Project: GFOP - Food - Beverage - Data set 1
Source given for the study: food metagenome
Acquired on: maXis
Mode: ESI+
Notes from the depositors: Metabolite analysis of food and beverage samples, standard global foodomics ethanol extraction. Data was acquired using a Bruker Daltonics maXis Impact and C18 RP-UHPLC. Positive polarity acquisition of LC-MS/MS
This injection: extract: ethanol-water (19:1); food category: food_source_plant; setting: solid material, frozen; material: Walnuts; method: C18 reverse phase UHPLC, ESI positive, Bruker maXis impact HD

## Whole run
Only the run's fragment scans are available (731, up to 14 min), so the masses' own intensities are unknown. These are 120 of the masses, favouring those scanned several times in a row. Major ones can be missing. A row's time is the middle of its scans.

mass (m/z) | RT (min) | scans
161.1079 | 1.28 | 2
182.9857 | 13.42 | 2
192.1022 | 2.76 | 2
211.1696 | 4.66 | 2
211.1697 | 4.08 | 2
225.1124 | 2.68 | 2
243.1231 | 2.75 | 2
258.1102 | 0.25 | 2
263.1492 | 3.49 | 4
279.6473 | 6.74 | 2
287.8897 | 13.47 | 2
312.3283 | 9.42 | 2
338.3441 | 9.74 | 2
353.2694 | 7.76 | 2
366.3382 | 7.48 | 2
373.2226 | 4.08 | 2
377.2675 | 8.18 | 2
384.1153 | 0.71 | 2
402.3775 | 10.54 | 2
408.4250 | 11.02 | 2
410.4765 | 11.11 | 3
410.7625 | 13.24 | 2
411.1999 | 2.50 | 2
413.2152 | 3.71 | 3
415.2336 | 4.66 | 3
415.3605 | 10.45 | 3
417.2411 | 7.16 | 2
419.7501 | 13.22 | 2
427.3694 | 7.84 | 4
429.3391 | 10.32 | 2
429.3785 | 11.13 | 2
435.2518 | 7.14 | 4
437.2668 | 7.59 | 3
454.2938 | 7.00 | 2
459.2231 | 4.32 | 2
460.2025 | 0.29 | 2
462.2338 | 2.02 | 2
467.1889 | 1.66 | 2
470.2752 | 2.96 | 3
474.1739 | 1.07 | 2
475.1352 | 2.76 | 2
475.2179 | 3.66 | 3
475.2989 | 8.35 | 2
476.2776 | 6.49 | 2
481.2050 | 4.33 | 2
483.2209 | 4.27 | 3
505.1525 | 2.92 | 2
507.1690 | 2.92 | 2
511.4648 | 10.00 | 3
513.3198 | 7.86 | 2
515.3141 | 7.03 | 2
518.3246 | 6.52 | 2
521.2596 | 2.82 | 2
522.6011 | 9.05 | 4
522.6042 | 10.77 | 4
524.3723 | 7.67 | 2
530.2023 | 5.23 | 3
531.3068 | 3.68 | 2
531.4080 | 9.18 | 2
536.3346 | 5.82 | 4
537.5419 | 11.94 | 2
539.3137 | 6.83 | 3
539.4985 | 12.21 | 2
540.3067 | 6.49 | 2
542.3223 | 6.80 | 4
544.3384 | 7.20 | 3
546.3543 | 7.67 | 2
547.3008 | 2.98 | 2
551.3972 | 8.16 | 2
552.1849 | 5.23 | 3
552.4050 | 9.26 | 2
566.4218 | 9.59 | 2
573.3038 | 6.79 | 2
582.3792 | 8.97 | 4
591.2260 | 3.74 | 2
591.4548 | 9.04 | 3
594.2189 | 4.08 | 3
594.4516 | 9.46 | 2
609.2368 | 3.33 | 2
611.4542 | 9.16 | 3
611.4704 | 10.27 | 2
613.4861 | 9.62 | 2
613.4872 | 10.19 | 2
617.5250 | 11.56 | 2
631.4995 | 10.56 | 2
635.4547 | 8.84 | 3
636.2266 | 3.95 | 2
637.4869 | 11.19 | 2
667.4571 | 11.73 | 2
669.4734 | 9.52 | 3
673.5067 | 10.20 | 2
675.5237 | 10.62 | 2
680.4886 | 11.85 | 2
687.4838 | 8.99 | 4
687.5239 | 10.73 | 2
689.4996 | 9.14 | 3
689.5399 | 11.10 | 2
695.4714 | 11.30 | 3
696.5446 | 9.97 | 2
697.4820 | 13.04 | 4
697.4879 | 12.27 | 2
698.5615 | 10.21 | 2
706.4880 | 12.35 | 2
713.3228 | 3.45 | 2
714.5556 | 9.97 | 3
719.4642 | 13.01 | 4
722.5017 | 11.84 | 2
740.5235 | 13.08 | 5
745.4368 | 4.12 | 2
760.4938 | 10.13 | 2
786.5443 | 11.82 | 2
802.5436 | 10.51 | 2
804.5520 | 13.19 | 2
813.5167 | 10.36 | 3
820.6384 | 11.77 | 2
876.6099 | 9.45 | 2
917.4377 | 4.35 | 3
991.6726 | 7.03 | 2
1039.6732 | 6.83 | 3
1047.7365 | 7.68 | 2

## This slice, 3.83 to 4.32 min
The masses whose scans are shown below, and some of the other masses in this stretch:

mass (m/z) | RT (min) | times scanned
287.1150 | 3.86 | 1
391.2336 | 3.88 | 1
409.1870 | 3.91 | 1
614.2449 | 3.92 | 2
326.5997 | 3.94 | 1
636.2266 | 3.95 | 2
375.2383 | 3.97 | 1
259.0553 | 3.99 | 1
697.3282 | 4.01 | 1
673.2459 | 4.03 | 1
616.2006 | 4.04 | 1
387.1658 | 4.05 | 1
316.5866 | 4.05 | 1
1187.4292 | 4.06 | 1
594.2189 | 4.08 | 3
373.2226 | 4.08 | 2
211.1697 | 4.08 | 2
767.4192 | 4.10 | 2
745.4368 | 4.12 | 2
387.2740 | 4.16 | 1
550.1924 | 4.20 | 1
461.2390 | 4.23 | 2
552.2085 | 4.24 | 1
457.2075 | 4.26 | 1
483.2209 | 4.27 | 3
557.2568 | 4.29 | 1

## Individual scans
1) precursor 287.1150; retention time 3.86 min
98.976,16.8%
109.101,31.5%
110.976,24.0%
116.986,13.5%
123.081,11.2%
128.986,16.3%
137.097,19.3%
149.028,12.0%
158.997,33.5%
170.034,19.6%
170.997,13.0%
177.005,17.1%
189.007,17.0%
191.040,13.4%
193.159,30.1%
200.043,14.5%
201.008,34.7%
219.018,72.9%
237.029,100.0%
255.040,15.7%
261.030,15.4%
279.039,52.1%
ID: Tentative composition C14H15N4O3+. This spectrum alone may not be enough to confirm it. Much of the strong signal is not assigned to this ion.

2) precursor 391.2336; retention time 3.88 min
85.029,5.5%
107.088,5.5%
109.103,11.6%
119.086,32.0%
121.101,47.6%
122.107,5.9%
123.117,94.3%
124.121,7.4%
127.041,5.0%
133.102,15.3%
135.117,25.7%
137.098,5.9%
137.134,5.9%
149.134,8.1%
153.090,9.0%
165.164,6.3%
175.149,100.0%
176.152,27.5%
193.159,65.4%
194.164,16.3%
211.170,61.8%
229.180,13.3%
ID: C19H35O8+; most likely C19H34O8 as [M+H]+. No structure assigned.
Candidates for C19H34O8 [M+H]+, with the chance of each:
  7-Megastigmene-3,6,9-triol 9-glucoside, CC(C=CC1(O)C(C)CC(O)CC1(C)C)OC1OC(CO)C(O)C(O)C1O (0.06)
  Rehmaionoside B, CC(O)C=CC1(O)C(C)(C)CCCC1(C)OC1OC(CO)C(O)C(O)C1O (0.06)
  none of these (0.88)
Peak formulas, by exact mass:
  85.029: C4H5O2+
  119.086: C9H11+
  121.101: C9H13+
  123.117: C9H15+
  133.102: C10H13+
  135.117: C10H15+
  137.134: C10H17+
  165.164: C12H21+
  175.149: C13H19+
  193.159: C13H21O+
  211.170: C13H23O2+
  229.180: C13H25O3+

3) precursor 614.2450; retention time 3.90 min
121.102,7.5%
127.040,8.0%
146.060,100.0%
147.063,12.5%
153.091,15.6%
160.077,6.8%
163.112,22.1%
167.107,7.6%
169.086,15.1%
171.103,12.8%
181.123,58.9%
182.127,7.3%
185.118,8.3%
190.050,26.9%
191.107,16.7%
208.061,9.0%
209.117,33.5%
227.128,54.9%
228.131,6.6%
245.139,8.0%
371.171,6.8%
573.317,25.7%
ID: Tentative composition C28H40NO14+.
Peak formulas, by exact mass:
  121.102: C9H13+
  127.040: C6H7O3+
  146.060: C9H8NO+
  153.091: C9H13O2+
  160.077: C10H10NO+
  163.112: C11H15O+
  167.107: C10H15O2+
  169.086: C9H13O3+
  171.103: C9H15O3+
  181.123: C11H17O2+
  185.118: C10H17O3+
  190.050: C10H8NO3+
  191.107: C12H15O2+
  208.061: C10H10NO4+
  209.117: C12H17O3+
  227.128: C12H19O4+
  245.139: C12H21O5+
  371.171: C18H27O8+

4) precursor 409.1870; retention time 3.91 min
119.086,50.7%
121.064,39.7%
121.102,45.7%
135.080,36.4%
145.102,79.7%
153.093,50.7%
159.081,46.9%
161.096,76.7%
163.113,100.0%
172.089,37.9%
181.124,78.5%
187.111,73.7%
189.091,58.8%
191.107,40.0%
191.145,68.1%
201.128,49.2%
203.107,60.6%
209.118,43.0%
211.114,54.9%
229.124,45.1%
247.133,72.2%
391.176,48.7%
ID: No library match. Formula: undetermined. Neutral losses: H2O to 391.176, C6H10O5 to 247.133, C6H12O6 to 229.124. By mass alone: 163.113 C11H15O+, 145.102 C11H13+, 121.102 C9H13+, 119.086 C9H11+.

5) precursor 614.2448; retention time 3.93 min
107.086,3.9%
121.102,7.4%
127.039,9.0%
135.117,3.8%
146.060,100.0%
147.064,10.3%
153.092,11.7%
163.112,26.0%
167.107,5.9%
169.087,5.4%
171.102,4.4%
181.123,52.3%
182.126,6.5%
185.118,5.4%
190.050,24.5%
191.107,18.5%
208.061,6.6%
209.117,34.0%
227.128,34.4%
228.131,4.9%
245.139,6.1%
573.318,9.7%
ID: Tentative composition C28H40NO14+.
Peak formulas, by exact mass:
  121.102: C9H13+
  127.039: C6H7O3+
  146.060: C9H8NO+
  153.092: C9H13O2+
  163.112: C11H15O+
  167.107: C10H15O2+
  169.087: C9H13O3+
  171.102: C9H15O3+
  181.123: C11H17O2+
  185.118: C10H17O3+
  190.050: C10H8NO3+
  191.107: C12H15O2+
  208.061: C10H10NO4+
  209.117: C12H17O3+
  227.128: C12H19O4+
  245.139: C12H21O5+

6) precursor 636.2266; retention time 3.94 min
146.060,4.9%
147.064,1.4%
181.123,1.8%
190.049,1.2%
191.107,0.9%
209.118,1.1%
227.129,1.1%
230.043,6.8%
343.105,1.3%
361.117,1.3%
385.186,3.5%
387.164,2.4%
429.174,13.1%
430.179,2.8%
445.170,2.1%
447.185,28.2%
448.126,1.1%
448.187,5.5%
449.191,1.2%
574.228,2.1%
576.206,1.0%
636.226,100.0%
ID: Tentative composition C28H39NNaO14+. This ion alone may not settle the call.
Peak formulas, by exact mass:
  146.060: C9H8NO+
  181.123: C11H17O2+
  190.049: C8H9NNaO3+
  230.043: C10H9NNaO4+
  387.164: C16H28NaO9+
  429.174: C18H30NaO10+
  447.185: C18H32NaO11+
  574.228: C27H37NNaO11+
  636.226: precursor

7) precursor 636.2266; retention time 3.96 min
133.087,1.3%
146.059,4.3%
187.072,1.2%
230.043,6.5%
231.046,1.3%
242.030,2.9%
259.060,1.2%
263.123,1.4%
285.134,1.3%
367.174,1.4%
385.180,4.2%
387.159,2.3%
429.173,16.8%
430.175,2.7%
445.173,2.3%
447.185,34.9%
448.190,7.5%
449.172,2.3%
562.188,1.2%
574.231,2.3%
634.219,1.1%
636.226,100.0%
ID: Tentative composition C28H39NNaO14+. This ion alone may not settle the call.
Peak formulas, by exact mass:
  146.059: C7H9NNaO+
  230.043: C10H9NNaO4+
  242.030: C9H8NO7+
  385.180: C26H25O3+
  387.159: C25H23O4+
  429.173: C27H25O5+
  445.173: C20H29O11+
  447.185: C18H32NaO11+
  574.231: C27H37NNaO11+
  636.226: precursor

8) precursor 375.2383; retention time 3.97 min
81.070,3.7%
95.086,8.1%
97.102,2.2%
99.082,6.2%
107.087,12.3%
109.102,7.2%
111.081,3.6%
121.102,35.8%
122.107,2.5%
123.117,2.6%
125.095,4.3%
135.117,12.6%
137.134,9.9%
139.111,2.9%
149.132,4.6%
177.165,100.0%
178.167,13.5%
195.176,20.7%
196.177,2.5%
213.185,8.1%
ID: [M+H]+ of C19H34O7; a weak lead is Tsangane L 3-glucoside, CC1=C(CCC(C)O)C(C)(C)CC(OC2OC(CO)C(O)C(O)C2O)C1 or something close to it.
Candidates for C19H34O7 [M+H]+, with the chance of each:
  Tsangane L 3-glucoside, CC1=C(CCC(C)O)C(C)(C)CC(OC2OC(CO)C(O)C(O)C2O)C1 (0.34)
  CC1=C(CCC(C)OC2OC(CO)C(O)C(O)C2O)C(C)(C)CC(O)C1 (0.12)
  none of these (0.54)
Peak formulas, by exact mass:
  95.086: C7H11+
  99.082: C6H11O+
  107.087: C8H11+
  109.102: C8H13+
  121.102: C9H13+
  135.117: C10H15+
  137.134: C10H17+
  149.132: C11H17+
  177.165: C13H21+
  195.176: C13H23O+
  213.185: C13H25O2+

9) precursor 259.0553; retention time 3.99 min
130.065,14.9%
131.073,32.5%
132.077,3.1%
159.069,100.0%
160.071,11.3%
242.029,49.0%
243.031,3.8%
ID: Tentative composition C10H12FN2O3S+.
Peak formulas, by exact mass:
  130.065: C9H8N+
  131.073: C9H9N+•
  159.069: C10H9NO+•
  242.029: C10H9FNO3S+

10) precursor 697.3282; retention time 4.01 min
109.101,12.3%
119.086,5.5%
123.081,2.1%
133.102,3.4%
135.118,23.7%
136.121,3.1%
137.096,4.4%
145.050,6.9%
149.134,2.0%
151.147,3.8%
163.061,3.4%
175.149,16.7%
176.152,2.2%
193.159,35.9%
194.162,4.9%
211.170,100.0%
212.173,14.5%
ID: Composition C31H53O17+; not identified further.
Peak formulas, by exact mass:
  109.101: C8H13+
  119.086: C9H11+
  135.118: C10H15+
  137.096: C9H13O+
  145.050: C6H9O4+
  175.149: C13H19+
  193.159: C13H21O+
  211.170: C13H23O2+

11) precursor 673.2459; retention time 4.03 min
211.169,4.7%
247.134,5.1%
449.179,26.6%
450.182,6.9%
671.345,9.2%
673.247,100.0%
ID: C32H42NaO14+; most likely C32H42O14 as [M+Na]+. No structure assigned. This scan alone may not settle the call.
Candidates for C32H42O14 [M+Na]+, with the chance of each:
  COc1cc(C(O)C(CO)Oc2c(OC)cc(C(O)C(CO)Oc3c(OC)cc(CC(O)CO)cc3OC)cc2OC)ccc1O (0.28)
  COc1cc(C(O)C(CO)Oc2c(OC)cc(C(O)C(CO)Oc3c(OC)cc(C(C)O)cc3OC)cc2OC)cc(OC)c1O (in silico) (0.04)
  none of these (0.68)
Peak formulas, by exact mass:
  211.169: C13H23O2+
  247.134: C15H19O3+
  449.179: C21H30NaO9+
  673.247: precursor

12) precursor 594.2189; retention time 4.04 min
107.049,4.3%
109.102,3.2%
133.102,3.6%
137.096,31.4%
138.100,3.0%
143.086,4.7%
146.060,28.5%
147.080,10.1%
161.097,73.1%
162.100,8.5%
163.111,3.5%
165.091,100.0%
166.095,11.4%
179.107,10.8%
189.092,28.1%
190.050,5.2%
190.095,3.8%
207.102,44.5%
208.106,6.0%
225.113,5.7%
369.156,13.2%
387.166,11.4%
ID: Likely CC(=CC=CCC(C)C(O)CC(=O)O)C(=O)OCC1OC(OC2(C(=O)O)CC(=O)Nc3ccccc32)C(O)C(O)C1O or a close isomer (C28H35NO13, [M+H]+).
Peak formulas, by exact mass:
  107.049: C7H7O+
  137.096: C9H13O+
  143.086: C11H11+
  146.060: C9H8NO+
  147.080: C10H11O+
  161.097: C11H13O+
  165.091: C10H13O2+
  179.107: C11H15O2+
  189.092: C12H13O2+
  190.050: C10H8NO3+
  207.102: C12H15O3+
  225.113: C12H17O4+
  369.156: C18H25O8+
  387.166: C18H27O9+

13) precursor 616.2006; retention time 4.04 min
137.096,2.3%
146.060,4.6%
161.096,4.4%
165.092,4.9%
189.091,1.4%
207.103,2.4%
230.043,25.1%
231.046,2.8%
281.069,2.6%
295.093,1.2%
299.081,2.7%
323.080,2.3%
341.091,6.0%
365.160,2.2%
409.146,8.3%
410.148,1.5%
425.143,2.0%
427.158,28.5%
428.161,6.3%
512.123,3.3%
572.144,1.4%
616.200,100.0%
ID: Comes out with scan 12, and together they fit one molecule, C28H35NO13, as [M+H]+ there and [M+Na]+ here. So this ion is probably C28H35NNaO13+.
Candidates for C28H35NO13 [M+Na]+, with the chance of each:
  CC(=CC=CCC(C)C(O)CC(=O)O)C(=O)OCC1OC(OC2(C(=O)O)CC(=O)Nc3ccccc32)C(O)C(O)C1O (0.45)
  none of these (0.55)
Peak formulas, by exact mass:
  137.096: C9H13O+
  146.060: C9H8NO+
  161.096: C11H13O+
  165.092: C10H13O2+
  189.091: C12H13O2+
  207.103: C12H15O3+
  230.043: C10H9NNaO4+
  341.091: C18H15NO6+•
  425.143: C18H26NaO10+
  427.158: C18H28NaO10+
  616.200: precursor

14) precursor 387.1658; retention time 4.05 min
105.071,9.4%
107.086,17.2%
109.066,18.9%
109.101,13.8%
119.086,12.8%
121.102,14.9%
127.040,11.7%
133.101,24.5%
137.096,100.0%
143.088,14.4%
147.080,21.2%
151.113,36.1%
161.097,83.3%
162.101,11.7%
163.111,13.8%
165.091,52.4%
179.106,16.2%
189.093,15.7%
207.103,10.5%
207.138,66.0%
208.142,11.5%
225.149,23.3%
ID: C18H27O9+; most likely C18H26O9 as [M+H]+. No structure assigned.
Peak formulas, by exact mass:
  105.071: C8H9+
  107.086: C8H11+
  109.066: C7H9O+
  109.101: C8H13+
  119.086: C9H11+
  121.102: C9H13+
  127.040: C6H7O3+
  133.101: C10H13+
  137.096: C9H13O+
  147.080: C10H11O+
  151.113: C10H15O+
  161.097: C11H13O+
  165.091: C10H13O2+
  179.106: C11H15O2+
  207.103: C12H15O3+
  207.138: C13H19O2+
  225.149: C13H21O3+

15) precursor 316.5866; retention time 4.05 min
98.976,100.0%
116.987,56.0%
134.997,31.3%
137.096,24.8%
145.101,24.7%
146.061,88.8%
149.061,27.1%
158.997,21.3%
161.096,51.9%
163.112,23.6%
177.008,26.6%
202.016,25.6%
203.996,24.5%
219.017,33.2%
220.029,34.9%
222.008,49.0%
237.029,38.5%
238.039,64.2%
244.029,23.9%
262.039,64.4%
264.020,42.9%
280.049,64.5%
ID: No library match. Formula: undetermined.

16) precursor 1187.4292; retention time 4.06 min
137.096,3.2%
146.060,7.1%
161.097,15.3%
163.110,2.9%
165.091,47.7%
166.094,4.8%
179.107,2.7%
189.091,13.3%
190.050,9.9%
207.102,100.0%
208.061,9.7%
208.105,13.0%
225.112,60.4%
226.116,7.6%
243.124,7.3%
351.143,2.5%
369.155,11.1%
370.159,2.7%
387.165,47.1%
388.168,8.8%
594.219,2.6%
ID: Elutes with scan 12, and together they fit one molecule, C28H35NO13, as [M+H]+ there and [2M+H]+ here. [2M+H]+ of C28H35NO13; a weak lead is CC(=CC=CCC(C)C(O)CC(=O)O)C(=O)OCC1OC(OC2(C(=O)O)CC(=O)Nc3ccccc32)C(O)C(O)C1O or something close to it. This ion alone may not settle the call.
Peak formulas, by exact mass:
  146.060: C9H8NO+
  161.097: C11H13O+
  165.091: C10H13O2+
  189.091: C12H13O2+
  190.050: C10H8NO3+
  207.102: C12H15O3+
  208.061: C10H10NO4+
  225.112: C12H17O4+
  243.124: C12H19O5+
  369.155: C18H25O8+
  387.165: C18H27O9+

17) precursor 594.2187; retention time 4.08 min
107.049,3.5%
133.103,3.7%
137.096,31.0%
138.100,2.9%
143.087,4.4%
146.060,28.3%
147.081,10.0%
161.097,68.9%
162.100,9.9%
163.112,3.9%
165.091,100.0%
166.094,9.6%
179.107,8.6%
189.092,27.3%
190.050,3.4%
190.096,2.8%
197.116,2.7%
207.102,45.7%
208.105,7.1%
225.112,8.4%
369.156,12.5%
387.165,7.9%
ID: Likely CC(=CC=CCC(C)C(O)CC(=O)O)C(=O)OCC1OC(OC2(C(=O)O)CC(=O)Nc3ccccc32)C(O)C(O)C1O or a close isomer (C28H35NO13, [M+H]+).
Peak formulas, by exact mass:
  137.096: C9H13O+
  146.060: C9H8NO+
  147.081: C10H11O+
  161.097: C11H13O+
  165.091: C10H13O2+
  179.107: C11H15O2+
  189.092: C12H13O2+
  207.102: C12H15O3+
  369.156: C18H25O8+
  387.165: C18H27O9+

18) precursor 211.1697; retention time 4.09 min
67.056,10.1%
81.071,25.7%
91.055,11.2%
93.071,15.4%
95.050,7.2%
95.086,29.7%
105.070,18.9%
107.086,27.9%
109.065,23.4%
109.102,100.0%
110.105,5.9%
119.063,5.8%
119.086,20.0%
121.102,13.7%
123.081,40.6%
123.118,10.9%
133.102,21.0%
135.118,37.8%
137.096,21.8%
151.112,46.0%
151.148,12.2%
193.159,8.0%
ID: Composition C13H23O2+; not identified further.
Peak formulas, by exact mass:
  81.071: C6H9+
  91.055: C7H7+
  93.071: C7H9+
  95.050: C6H7O+
  95.086: C7H11+
  105.070: C8H9+
  107.086: C8H11+
  109.065: C7H9O+
  109.102: C8H13+
  121.102: C9H13+
  123.081: C8H11O+
  123.118: C9H15+
  133.102: C10H13+
  135.118: C10H15+
  137.096: C9H13O+
  151.112: C10H15O+
  151.148: C11H19+
  193.159: C13H21O+

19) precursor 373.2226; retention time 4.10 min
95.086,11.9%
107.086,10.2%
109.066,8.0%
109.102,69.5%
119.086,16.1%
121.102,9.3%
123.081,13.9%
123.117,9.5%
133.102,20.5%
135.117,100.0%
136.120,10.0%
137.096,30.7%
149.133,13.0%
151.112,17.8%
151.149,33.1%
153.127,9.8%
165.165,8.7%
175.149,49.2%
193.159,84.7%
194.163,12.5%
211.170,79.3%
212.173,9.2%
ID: C19H33O7+; most likely C19H32O7 as [M+H]+. No structure assigned.
Candidates for C19H32O7 [M+H]+, with the chance of each:
  CC1=CC(=O)CC(C)(C)C1CCC(C)OC1OC(CO)C(O)C(O)C1O (0.12)
  none of these (0.88)
Peak formulas, by exact mass:
  95.086: C7H11+
  107.086: C8H11+
  109.066: C7H9O+
  109.102: C8H13+
  119.086: C9H11+
  121.102: C9H13+
  123.081: C8H11O+
  123.117: C9H15+
  133.102: C10H13+
  135.117: C10H15+
  137.096: C9H13O+
  149.133: C11H17+
  151.112: C10H15O+
  151.149: C11H19+
  153.127: C10H17O+
  165.165: C12H21+
  175.149: C13H19+
  193.159: C13H21O+
  211.170: C13H23O2+

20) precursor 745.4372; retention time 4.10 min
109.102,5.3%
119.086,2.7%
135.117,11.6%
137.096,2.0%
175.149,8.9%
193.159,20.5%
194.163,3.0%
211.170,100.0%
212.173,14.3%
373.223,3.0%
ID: Tentative composition C38H65O14+.
Candidates for C19H32O7 [2M+H]+, with the chance of each:
  CC1=CC(=O)CC(C)(C)C1CCC(C)OC1OC(CO)C(O)C(O)C1O (0.14)
  none of these (0.86)
Peak formulas, by exact mass:
  109.102: C8H13+
  135.117: C10H15+
  175.149: C13H19+
  193.159: C13H21O+
  211.170: C13H23O2+

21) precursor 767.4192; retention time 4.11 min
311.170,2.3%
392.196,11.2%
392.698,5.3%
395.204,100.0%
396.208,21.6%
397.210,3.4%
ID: Comes out with scan 19, and the two masses fit one molecule, C19H32O7, as [M+H]+ there and [2M+Na]+ here. So this ion is probably C38H64NaO14+.
Peak formulas, by exact mass:
  395.204: C19H32NaO7+

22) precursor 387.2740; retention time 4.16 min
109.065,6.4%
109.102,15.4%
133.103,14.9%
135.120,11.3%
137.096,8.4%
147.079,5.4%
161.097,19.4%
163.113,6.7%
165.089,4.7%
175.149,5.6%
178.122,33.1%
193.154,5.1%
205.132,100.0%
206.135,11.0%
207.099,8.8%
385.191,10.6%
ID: Tentative composition C20H36N4NaO2+.
Peak formulas, by exact mass:
  109.065: C7H9O+
  109.102: C8H13+
  137.096: C9H13O+
  161.097: C11H13O+
  163.113: C11H15O+
  165.089: C8H14NaO2+
  175.149: C13H19+
  178.122: C9H17NNaO+
  205.132: C10H18N2NaO+

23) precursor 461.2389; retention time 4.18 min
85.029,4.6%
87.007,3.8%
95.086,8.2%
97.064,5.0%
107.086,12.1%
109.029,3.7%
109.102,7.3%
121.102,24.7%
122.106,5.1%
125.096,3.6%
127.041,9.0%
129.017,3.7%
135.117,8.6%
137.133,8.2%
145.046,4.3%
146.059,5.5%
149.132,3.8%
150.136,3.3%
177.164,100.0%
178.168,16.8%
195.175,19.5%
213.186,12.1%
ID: Composition C22H37O10+; not identified further.
Peak formulas, by exact mass:
  85.029: C4H5O2+
  95.086: C7H11+
  107.086: C8H11+
  109.102: C8H13+
  121.102: C9H13+
  135.117: C10H15+
  137.133: C10H17+
  177.164: C13H21+
  195.175: C13H23O+
  213.186: C13H25O2+

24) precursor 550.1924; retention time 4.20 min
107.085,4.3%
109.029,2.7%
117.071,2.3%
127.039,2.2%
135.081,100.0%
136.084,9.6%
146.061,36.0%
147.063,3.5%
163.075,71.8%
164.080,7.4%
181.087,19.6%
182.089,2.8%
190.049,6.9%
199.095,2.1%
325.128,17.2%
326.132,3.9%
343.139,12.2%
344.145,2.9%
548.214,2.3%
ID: Tentative composition C26H32NO12+.
Peak formulas, by exact mass:
  107.085: C8H11+
  135.081: C9H11O+
  146.061: C9H8NO+
  163.075: C10H11O2+
  181.087: C10H13O3+
  325.128: C16H21O7+
  343.139: C16H23O8+

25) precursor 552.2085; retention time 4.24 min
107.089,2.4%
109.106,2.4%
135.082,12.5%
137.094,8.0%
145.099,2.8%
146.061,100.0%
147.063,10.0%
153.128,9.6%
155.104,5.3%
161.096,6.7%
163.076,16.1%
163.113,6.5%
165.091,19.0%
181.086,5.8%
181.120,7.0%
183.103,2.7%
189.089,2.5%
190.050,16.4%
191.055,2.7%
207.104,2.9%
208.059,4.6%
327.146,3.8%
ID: Tentative composition C26H34NO12+.
Peak formulas, by exact mass:
  146.061: C9H8NO+
  153.128: C10H17O+
  161.096: C11H13O+
  163.076: C10H11O2+
  163.113: C11H15O+
  165.091: C10H13O2+
  181.086: C10H13O3+
  190.050: C10H8NO3+

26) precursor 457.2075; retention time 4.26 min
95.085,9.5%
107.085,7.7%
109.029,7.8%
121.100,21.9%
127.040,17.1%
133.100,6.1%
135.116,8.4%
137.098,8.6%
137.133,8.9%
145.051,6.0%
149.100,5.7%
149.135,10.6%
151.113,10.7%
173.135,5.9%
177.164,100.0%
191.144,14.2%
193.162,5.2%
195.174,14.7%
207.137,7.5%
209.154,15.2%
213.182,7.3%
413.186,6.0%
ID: C22H33O10+; most likely C22H32O10 as [M+H]+. No structure assigned. This scan alone may not settle the call.
Candidates for C22H32O10 [M+H]+, with the chance of each:
  CC1=CC(=O)CC(C)(C)C1C=CC(C)OC1OC(COC(=O)CC(=O)O)C(O)C(O)C1O (in silico) (0.14)
  none of these (0.86)
Peak formulas, by exact mass:
  109.029: C6H5O2+
  127.040: C6H7O3+
  135.116: C10H15+
  137.133: C10H17+
  177.164: C13H21+
  191.144: C13H19O+
  195.174: C13H23O+
  209.154: C13H21O2+

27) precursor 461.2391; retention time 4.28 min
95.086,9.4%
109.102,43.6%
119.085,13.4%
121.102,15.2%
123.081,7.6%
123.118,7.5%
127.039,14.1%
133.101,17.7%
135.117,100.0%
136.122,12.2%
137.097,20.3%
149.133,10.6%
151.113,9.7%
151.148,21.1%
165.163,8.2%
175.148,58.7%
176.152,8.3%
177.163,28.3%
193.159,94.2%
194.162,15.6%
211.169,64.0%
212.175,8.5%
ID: Tentative composition C22H37O10+.
Peak formulas, by exact mass:
  95.086: C7H11+
  109.102: C8H13+
  119.085: C9H11+
  121.102: C9H13+
  123.081: C8H11O+
  123.118: C9H15+
  127.039: C6H7O3+
  133.101: C10H13+
  135.117: C10H15+
  137.097: C9H13O+
  149.133: C11H17+
  151.113: C10H15O+
  151.148: C11H19+
  175.148: C13H19+
  177.163: C13H21+
  193.159: C13H21O+
  211.169: C13H23O2+

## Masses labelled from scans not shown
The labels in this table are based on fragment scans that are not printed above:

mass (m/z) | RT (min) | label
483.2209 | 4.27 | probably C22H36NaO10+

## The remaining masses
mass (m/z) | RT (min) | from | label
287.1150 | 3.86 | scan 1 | tentatively C14H15N4O3+ (the spectrum may be mixed)
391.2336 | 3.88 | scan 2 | probably C19H34O8 [M+H]+
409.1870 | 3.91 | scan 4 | not assigned
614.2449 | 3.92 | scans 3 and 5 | tentatively C28H40NO14+
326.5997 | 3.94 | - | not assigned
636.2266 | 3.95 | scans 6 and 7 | tentatively C28H39NNaO14+
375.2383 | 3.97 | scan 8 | tentatively Tsangane L 3-glucoside or an isomer, C19H34O7 [M+H]+
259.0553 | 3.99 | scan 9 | tentatively C10H12FN2O3S+
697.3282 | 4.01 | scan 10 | C31H53O17+
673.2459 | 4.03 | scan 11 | probably C32H42O14 [M+Na]+
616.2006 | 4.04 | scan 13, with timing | probably [M+Na]+ of the molecule that gives 594.2189 (C28H35NO13)
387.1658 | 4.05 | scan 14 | probably C18H26O9 [M+H]+
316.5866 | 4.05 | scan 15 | not assigned
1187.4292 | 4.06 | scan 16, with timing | probably [2M+H]+ of the molecule that gives 594.2189 (C28H35NO13)
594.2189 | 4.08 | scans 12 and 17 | likely CC(=CC=CCC(C)C(O)CC(=O)O)C(=O)OCC1OC(OC2(C(=O)O)CC(=O)Nc3ccccc32)C(O)C(O)C1O or an isomer, C28H35NO13 [M+H]+
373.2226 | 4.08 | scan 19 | probably C19H32O7 [M+H]+
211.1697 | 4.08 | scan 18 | C13H23O2+
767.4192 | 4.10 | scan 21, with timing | probably [2M+Na]+ of the molecule that gives 373.2226 (C19H32O7)
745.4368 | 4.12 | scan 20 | tentatively C38H65O14+
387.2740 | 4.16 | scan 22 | tentatively C20H36N4NaO2+
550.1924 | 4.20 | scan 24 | tentatively C26H32NO12+
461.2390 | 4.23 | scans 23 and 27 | C22H37O10+
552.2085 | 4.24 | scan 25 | tentatively C26H34NO12+
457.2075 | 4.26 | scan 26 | probably C22H32O10 [M+H]+
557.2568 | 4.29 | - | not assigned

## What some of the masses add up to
- At 4.08 min, 3 masses probably come from one molecule, likely CC(=CC=CCC(C)C(O)CC(=O)O)C(=O)OCC1OC(OC2(C(=O)O)CC(=O)Nc3ccccc32)C(O)C(O)C1O or an isomer (C28H35NO13): 594.2189 [M+H]+, 616.2006 [M+Na]+ and 1187.4292 [2M+H]+.
- At 4.08 min, 2 masses probably come from one molecule, C19H32O7: 373.2226 [M+H]+ and 767.4192 [2M+Na]+.